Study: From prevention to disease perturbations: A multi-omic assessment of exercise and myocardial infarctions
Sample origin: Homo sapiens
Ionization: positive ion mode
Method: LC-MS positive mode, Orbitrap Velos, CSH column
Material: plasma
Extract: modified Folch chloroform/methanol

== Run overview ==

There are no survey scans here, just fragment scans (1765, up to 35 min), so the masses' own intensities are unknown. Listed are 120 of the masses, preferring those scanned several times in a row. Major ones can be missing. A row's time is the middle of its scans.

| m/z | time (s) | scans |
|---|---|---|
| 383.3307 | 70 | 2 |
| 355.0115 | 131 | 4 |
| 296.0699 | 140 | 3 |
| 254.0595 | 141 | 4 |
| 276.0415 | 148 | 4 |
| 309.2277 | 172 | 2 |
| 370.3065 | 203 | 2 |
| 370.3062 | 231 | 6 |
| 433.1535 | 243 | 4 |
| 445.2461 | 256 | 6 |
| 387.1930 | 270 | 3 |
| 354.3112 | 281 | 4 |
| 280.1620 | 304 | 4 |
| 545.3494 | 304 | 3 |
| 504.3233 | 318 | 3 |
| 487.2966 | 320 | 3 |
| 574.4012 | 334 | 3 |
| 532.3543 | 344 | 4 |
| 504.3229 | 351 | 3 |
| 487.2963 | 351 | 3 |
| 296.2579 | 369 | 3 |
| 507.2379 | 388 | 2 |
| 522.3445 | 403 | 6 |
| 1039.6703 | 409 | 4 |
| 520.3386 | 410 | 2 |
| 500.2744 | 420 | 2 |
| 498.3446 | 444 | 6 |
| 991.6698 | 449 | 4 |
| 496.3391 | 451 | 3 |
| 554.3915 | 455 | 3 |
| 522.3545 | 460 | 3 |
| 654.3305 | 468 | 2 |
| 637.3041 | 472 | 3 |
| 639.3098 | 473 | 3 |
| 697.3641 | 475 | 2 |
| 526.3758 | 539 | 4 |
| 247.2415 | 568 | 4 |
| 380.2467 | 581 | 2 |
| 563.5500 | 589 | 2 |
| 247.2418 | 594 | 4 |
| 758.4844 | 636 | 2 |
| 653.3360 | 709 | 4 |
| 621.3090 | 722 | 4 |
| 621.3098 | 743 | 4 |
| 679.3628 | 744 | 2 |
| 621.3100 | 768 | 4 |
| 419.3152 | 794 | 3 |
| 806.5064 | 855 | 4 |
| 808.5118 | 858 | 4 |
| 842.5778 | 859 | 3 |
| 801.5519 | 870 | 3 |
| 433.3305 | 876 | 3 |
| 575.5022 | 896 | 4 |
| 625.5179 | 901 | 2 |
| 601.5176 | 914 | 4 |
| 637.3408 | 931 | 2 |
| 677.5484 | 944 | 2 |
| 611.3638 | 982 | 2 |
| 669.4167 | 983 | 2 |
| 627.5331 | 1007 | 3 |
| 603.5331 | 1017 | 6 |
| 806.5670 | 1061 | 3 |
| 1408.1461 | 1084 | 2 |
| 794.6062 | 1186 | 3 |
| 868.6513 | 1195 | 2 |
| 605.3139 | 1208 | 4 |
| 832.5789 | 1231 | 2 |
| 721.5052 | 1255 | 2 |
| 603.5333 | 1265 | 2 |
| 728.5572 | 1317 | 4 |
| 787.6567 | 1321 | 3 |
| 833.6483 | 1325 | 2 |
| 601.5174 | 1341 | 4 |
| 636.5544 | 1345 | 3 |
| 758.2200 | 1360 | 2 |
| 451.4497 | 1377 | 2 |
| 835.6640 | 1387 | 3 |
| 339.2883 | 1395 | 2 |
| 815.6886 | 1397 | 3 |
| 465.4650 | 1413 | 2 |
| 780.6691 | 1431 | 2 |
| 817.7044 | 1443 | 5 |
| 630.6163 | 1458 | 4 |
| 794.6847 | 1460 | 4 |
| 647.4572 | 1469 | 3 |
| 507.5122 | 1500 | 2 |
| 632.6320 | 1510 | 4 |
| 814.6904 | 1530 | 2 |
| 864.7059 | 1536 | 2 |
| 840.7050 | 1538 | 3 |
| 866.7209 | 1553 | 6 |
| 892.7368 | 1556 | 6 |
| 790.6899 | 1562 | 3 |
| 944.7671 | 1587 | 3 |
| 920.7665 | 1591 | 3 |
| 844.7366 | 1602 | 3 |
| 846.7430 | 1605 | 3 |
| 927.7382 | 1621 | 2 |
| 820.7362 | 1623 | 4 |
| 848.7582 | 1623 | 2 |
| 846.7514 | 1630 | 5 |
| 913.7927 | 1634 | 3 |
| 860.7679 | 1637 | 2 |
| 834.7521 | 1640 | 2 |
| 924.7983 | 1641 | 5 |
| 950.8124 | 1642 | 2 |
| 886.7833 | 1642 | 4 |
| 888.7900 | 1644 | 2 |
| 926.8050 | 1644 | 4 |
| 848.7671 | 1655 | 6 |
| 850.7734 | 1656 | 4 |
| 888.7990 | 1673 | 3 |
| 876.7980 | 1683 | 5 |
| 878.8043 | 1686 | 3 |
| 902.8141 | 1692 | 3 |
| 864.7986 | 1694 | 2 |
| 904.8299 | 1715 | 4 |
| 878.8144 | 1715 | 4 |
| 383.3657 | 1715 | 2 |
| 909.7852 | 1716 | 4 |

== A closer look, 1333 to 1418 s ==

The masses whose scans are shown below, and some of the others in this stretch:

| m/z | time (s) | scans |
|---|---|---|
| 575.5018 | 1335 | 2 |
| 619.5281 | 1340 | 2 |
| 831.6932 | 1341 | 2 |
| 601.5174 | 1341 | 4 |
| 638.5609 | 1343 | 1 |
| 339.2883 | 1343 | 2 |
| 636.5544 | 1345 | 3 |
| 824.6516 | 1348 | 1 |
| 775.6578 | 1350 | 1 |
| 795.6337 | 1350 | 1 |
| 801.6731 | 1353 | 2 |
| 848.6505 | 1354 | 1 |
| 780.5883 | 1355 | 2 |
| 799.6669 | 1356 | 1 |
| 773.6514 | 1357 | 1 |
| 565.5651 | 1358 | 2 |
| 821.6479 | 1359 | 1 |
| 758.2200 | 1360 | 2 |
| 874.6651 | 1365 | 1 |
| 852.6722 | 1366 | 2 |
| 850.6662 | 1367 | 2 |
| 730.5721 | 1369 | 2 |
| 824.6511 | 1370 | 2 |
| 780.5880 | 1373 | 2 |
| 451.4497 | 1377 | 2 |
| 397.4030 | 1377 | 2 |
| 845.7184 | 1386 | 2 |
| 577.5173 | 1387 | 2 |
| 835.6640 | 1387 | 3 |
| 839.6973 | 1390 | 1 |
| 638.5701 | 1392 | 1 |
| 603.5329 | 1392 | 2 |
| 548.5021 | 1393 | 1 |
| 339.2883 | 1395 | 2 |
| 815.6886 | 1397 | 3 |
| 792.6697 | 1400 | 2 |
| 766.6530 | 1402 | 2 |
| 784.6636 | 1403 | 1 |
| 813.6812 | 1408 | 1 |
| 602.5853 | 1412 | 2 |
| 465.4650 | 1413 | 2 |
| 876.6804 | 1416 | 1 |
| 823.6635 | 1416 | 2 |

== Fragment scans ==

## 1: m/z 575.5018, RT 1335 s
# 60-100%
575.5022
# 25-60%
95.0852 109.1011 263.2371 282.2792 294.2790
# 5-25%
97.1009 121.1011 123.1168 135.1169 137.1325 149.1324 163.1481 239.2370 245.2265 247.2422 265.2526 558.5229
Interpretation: Ion formula C37H67O4+; adduct and structure open. Confidence 0.99. Class: Glycerolipids.
Peaks: 575.5022 C37H67O4+ (precursor) | 265.2526 C18H33O+ | 263.2371 C18H31O+ | 247.2422 C18H31+ | 245.2265 C18H29+ | 239.2370 C16H31O+ | 163.1481 C12H19+ | 149.1324 C11H17+ | 137.1325 C10H17+ | 135.1169 C10H15+ | 123.1168 C9H15+ | 121.1011 C9H13+ | 109.1011 C8H13+ | 97.1009 C7H13+ | 95.0852 C7H11+

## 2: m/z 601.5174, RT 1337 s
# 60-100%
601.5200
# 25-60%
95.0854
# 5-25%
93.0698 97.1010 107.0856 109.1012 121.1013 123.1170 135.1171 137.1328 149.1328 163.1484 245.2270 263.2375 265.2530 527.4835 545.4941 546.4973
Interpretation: Ion formula probably C39H69O4+. Confidence 0.85.
Peaks: 601.5200 C39H69O4+ (precursor) | 545.4941 C36H65O3+ loss of C3H4O | 527.4835 C36H63O2+ loss of C3H6O2 | 265.2530 C18H33O+ | 263.2375 C18H31O+ | 245.2270 C18H29+ | 163.1484 C12H19+ | 149.1328 C11H17+ | 137.1328 C10H17+ | 135.1171 C10H15+ | 123.1170 C9H15+ | 121.1013 C9H13+ | 109.1012 C8H13+ | 107.0856 C8H11+ | 97.1010 C7H13+ | 95.0854 C7H11+ | 93.0698 C7H9+

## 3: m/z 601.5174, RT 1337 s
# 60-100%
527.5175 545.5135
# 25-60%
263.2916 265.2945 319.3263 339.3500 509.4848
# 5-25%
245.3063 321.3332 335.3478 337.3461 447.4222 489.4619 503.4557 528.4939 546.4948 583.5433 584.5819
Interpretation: Ion formula probably C39H69O4+. A better scan would help confirm this. Some main peaks are unassigned, so the spectrum may be mixed.

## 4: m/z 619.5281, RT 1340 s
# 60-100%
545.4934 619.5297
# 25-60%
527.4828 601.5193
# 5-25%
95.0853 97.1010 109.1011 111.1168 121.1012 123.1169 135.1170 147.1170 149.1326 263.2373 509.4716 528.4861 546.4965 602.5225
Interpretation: C39H71O5+; most likely C39H70O5 as [M+H]+. No structure assigned. Confidence 0.85.
Peaks: 619.5297 C39H71O5+ (precursor) | 601.5193 C39H69O4+ loss of H2O | 545.4934 C36H65O3+ loss of C3H6O2 | 527.4828 C36H63O2+ loss of C3H8O3 | 509.4716 C36H61O+ | 263.2373 C18H31O+ | 149.1326 C11H17+ | 147.1170 C11H15+ | 135.1170 C10H15+ | 123.1169 C9H15+ | 121.1012 C9H13+ | 111.1168 C8H15+ | 109.1011 C8H13+ | 97.1010 C7H13+ | 95.0853 C7H11+

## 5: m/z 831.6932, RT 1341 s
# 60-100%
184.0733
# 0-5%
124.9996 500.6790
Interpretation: C47H96N2O7P+; most likely C47H95N2O7P as [M+H]+. No structure assigned. Confidence 0.82.
Peaks: 184.0733 C5H15NO4P+ | 124.9996 C2H6O4P+

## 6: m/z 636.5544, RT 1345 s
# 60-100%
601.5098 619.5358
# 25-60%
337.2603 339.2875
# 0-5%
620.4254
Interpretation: Appears at about the same time as scan 4, and the two masses fit one molecule, C39H70O5, as [M+H]+ there and [M+NH4]+ here. That would make the ion C39H74NO5+.

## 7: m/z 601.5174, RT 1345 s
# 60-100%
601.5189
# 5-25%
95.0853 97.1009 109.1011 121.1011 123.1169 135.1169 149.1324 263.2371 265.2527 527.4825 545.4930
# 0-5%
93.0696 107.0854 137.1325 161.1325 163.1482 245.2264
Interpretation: Elutes with scan 4, and the two masses fit one molecule, C39H70O5, as [M+H]+ there and [M+H-H2O]+ here. That would make the ion C39H69O4+.
Peaks: 601.5189 C39H69O4+ (precursor) | 545.4930 C36H65O3+ loss of C3H4O | 527.4825 C36H63O2+ loss of C3H6O2 | 265.2527 C18H33O+ | 263.2371 C18H31O+ | 245.2264 C18H29+ | 163.1482 C12H19+ | 161.1325 C12H17+ | 149.1324 C11H17+ | 137.1325 C10H17+ | 135.1169 C10H15+ | 123.1169 C9H15+ | 121.1011 C9H13+ | 109.1011 C8H13+ | 107.0854 C8H11+ | 97.1009 C7H13+ | 95.0853 C7H11+ | 93.0696 C7H9+

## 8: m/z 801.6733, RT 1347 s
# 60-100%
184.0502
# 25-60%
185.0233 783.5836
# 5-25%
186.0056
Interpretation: A weak lead: SM 41:2;O2, C46H91N2O6P, [M+H]+. The selected precursor is its M+2 isotope peak. Confidence 0.51.

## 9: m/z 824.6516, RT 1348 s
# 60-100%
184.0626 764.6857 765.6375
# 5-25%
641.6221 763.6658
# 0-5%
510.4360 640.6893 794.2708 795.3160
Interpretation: Ion formula probably C48H91NO7P+. A better scan would help confirm this. Some main peaks are unassigned, so the spectrum may be mixed.

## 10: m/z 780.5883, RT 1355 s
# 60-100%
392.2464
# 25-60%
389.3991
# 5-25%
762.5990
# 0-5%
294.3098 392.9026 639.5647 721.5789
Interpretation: Ion formula probably C45H83NO7P+. Confidence 0.72.
Peaks: 392.2464 C23H37O3P+•

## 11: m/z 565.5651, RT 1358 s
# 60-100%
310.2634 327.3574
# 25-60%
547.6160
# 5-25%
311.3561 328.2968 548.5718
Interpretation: Ion formula C36H73N2O2+; adduct and structure open. A better scan would help confirm this. Some main peaks are unassigned, so the spectrum may be mixed.

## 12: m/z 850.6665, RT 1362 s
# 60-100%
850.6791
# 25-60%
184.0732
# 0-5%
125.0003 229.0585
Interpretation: Likely the lipid PC O-42:5 (C50H92NO7P, [M+H]+). Confidence 0.82.
Peaks: 184.0732 C5H15NO4P+

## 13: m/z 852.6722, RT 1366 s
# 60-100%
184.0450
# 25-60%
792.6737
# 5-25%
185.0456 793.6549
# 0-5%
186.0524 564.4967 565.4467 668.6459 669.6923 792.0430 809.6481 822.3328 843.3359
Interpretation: Ion formula probably C50H93NO7P+. The selected precursor is its M+2 isotope peak.

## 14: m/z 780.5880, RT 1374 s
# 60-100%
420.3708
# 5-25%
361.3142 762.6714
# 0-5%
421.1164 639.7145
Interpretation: Ion formula probably C45H83NO7P+. Confidence 0.80. Class: Glycerophospholipids. A better scan would help confirm this.

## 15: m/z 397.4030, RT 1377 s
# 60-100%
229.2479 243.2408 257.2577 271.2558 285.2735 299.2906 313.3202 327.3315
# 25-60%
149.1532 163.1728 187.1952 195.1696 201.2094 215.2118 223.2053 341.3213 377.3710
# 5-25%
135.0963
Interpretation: Ion formula probably C26H53O2+. Some main peaks are unassigned, so the spectrum may be mixed.

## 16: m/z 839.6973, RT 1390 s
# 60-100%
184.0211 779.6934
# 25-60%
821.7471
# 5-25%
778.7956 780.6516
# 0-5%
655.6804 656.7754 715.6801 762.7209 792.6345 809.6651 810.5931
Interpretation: Ion formula probably C49H96N2O6P+. A better scan would help confirm this. Some main peaks are unassigned, so the spectrum may be mixed.

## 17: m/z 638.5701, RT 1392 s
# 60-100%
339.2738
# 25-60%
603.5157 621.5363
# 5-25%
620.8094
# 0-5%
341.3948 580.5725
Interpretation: Likely inorganic or metal-containing ion. Confidence 0.80.

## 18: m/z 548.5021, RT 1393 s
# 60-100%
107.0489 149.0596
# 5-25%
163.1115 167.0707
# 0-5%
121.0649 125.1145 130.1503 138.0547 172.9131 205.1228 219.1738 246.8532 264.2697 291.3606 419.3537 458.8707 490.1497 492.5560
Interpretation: Likely Irganox 1076, CCCCCCCCCCCCCCCCCCOC(=O)CCc1cc(C(C)(C)C)c(O)c(C(C)(C)C)c1 or a close isomer (C35H62O3, [M+NH4]+). Confidence 0.81. Class: Fatty Acyls.
Peaks: 205.1228 C13H17O2+ | 167.0707 C9H11O3+ | 163.1115 C11H15O+ | 149.0596 C9H9O2+ | 107.0489 C7H7O+

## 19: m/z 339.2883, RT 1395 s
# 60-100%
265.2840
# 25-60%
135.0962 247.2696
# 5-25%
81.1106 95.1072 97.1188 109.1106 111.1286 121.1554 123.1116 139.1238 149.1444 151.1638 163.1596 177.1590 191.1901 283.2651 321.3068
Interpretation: Ion formula probably C21H39O3+. A better scan would help confirm this. Some main peaks are unassigned, so the spectrum may be mixed.

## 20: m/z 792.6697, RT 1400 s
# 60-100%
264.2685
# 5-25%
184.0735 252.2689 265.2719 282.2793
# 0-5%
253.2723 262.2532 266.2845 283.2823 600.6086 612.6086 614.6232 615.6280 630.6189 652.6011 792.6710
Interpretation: A weak lead: HexCer 42:2;O2, C48H91NO8, [M+H-H2O]+. Confidence 0.69.
Peaks: 792.6710 C48H90NO7+ (precursor) | 614.6232 C42H80NO+ loss of C6H10O6 | 282.2793 C18H36NO+ | 264.2685 C18H34N+ | 252.2689 C17H34N+

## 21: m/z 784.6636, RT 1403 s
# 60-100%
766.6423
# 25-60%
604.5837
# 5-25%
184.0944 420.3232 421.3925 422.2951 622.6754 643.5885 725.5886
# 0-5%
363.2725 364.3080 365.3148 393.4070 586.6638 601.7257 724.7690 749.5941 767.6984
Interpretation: Ion formula probably C46H90NO8+. A better scan would help confirm this.

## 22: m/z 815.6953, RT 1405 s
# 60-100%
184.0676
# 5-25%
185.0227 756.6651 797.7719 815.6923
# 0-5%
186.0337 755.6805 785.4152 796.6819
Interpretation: Ion formula probably C47H96N2O6P+.

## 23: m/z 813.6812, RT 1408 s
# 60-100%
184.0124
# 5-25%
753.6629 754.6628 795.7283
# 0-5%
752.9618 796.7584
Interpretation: A weak lead: SM 42:2;O2, C47H93N2O6P, [M+H]+. A better scan would help confirm this. Confidence 0.61.
Peaks: 753.6629 C45H90N2O4P+ loss of C2H4O2

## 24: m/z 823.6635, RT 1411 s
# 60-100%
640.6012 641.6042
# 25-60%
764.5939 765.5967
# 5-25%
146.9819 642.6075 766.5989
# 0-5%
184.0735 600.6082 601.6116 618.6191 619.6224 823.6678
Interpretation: Ion formula C46H93N2NaO6P+; adduct and structure open. Confidence 0.98. Class: Sphingolipids.
Peaks: 823.6678 C46H93N2NaO6P+ (precursor) | 764.5939 C43H84NNaO6P+ loss of C3H9N | 146.9819 C2H5NaO4P+

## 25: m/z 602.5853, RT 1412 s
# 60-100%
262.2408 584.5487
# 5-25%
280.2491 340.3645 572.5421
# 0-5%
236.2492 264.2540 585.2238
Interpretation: Ion formula C40H76NO2+; adduct and structure open. A better scan would help confirm this.

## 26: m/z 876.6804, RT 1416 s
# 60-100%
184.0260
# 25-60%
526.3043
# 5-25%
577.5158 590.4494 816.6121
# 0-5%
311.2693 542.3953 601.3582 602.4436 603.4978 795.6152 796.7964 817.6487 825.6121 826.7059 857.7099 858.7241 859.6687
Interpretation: Ion formula probably C52H95NO7P+. A better scan would help confirm this. Some main peaks are unassigned, so the spectrum may be mixed.

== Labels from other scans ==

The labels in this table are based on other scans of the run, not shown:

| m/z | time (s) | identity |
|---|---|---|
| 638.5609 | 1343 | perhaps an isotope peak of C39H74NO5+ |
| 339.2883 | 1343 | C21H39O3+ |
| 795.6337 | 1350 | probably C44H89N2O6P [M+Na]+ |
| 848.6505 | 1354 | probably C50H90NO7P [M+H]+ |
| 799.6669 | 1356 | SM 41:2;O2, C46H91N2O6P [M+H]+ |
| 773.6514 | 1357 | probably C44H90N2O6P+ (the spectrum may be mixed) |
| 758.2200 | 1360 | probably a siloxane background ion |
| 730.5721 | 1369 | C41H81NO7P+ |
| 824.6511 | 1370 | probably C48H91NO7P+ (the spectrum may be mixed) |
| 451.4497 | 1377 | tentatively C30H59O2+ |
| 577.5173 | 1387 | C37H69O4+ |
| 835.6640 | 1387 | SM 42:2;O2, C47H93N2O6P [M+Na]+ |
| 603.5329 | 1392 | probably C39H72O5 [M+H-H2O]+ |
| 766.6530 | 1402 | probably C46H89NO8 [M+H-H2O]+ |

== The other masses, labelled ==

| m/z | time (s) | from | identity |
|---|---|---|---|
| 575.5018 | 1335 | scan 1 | C37H67O4+ |
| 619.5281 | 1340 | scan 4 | probably C39H70O5 [M+H]+ |
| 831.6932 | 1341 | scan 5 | probably C47H95N2O7P [M+H]+ |
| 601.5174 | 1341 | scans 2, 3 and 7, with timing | probably [M+H-H2O]+ of the molecule that gives 619.5281 (C39H70O5) |
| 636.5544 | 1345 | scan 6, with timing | probably [M+NH4]+ of the molecule that gives 619.5281 (C39H70O5) |
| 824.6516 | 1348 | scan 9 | tentatively C48H91NO7P+ (the spectrum may be mixed) |
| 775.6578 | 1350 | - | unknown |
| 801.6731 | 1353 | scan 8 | perhaps an isotope peak of C46H92N2O6P+ |
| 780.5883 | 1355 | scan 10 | tentatively C45H83NO7P+ |
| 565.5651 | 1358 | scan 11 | probably C36H73N2O2+ (the spectrum may be mixed) |
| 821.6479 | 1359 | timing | probably [M+Na]+ of the molecule that gives 799.6669 (SM 41:2;O2) |
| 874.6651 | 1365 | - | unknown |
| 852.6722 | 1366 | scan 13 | perhaps an isotope peak of C50H93NO7P+ |
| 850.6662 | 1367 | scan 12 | likely PC O-42:5, C50H92NO7P [M+H]+ |
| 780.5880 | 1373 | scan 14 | tentatively C45H83NO7P+ |
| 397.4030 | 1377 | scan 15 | tentatively C26H53O2+ (the spectrum may be mixed) |
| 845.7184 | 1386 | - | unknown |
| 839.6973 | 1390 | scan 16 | tentatively C49H96N2O6P+ (the spectrum may be mixed) |
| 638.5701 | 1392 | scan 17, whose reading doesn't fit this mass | unknown |
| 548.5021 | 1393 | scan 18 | likely Irganox 1076 or an isomer, C35H62O3 [M+NH4]+, usually a lab contaminant |
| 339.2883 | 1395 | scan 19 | tentatively C21H39O3+ (the spectrum may be mixed) |
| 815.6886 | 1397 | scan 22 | tentatively C47H96N2O6P+ |
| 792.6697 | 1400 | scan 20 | tentatively HexCer 42:2;O2, C48H91NO8 [M+H-H2O]+ |
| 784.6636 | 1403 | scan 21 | tentatively C46H90NO8+ |
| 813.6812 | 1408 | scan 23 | tentatively SM 42:2;O2, C47H93N2O6P [M+H]+ |
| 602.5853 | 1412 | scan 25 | probably C40H76NO2+ |
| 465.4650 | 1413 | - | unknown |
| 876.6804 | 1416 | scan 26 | tentatively C52H95NO7P+ (the spectrum may be mixed) |
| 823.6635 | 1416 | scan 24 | C46H93N2NaO6P+ |

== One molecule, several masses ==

- At 1340 s, 3 masses probably come from one molecule, C39H70O5: 619.5281 [M+H]+, 636.5544 [M+NH4]+ and 601.5174 [M+H-H2O]+.
- At 1356 s, 2 masses probably come from one molecule, SM 41:2;O2 (C46H91N2O6P): 799.6669 [M+H]+ and 821.6479 [M+Na]+.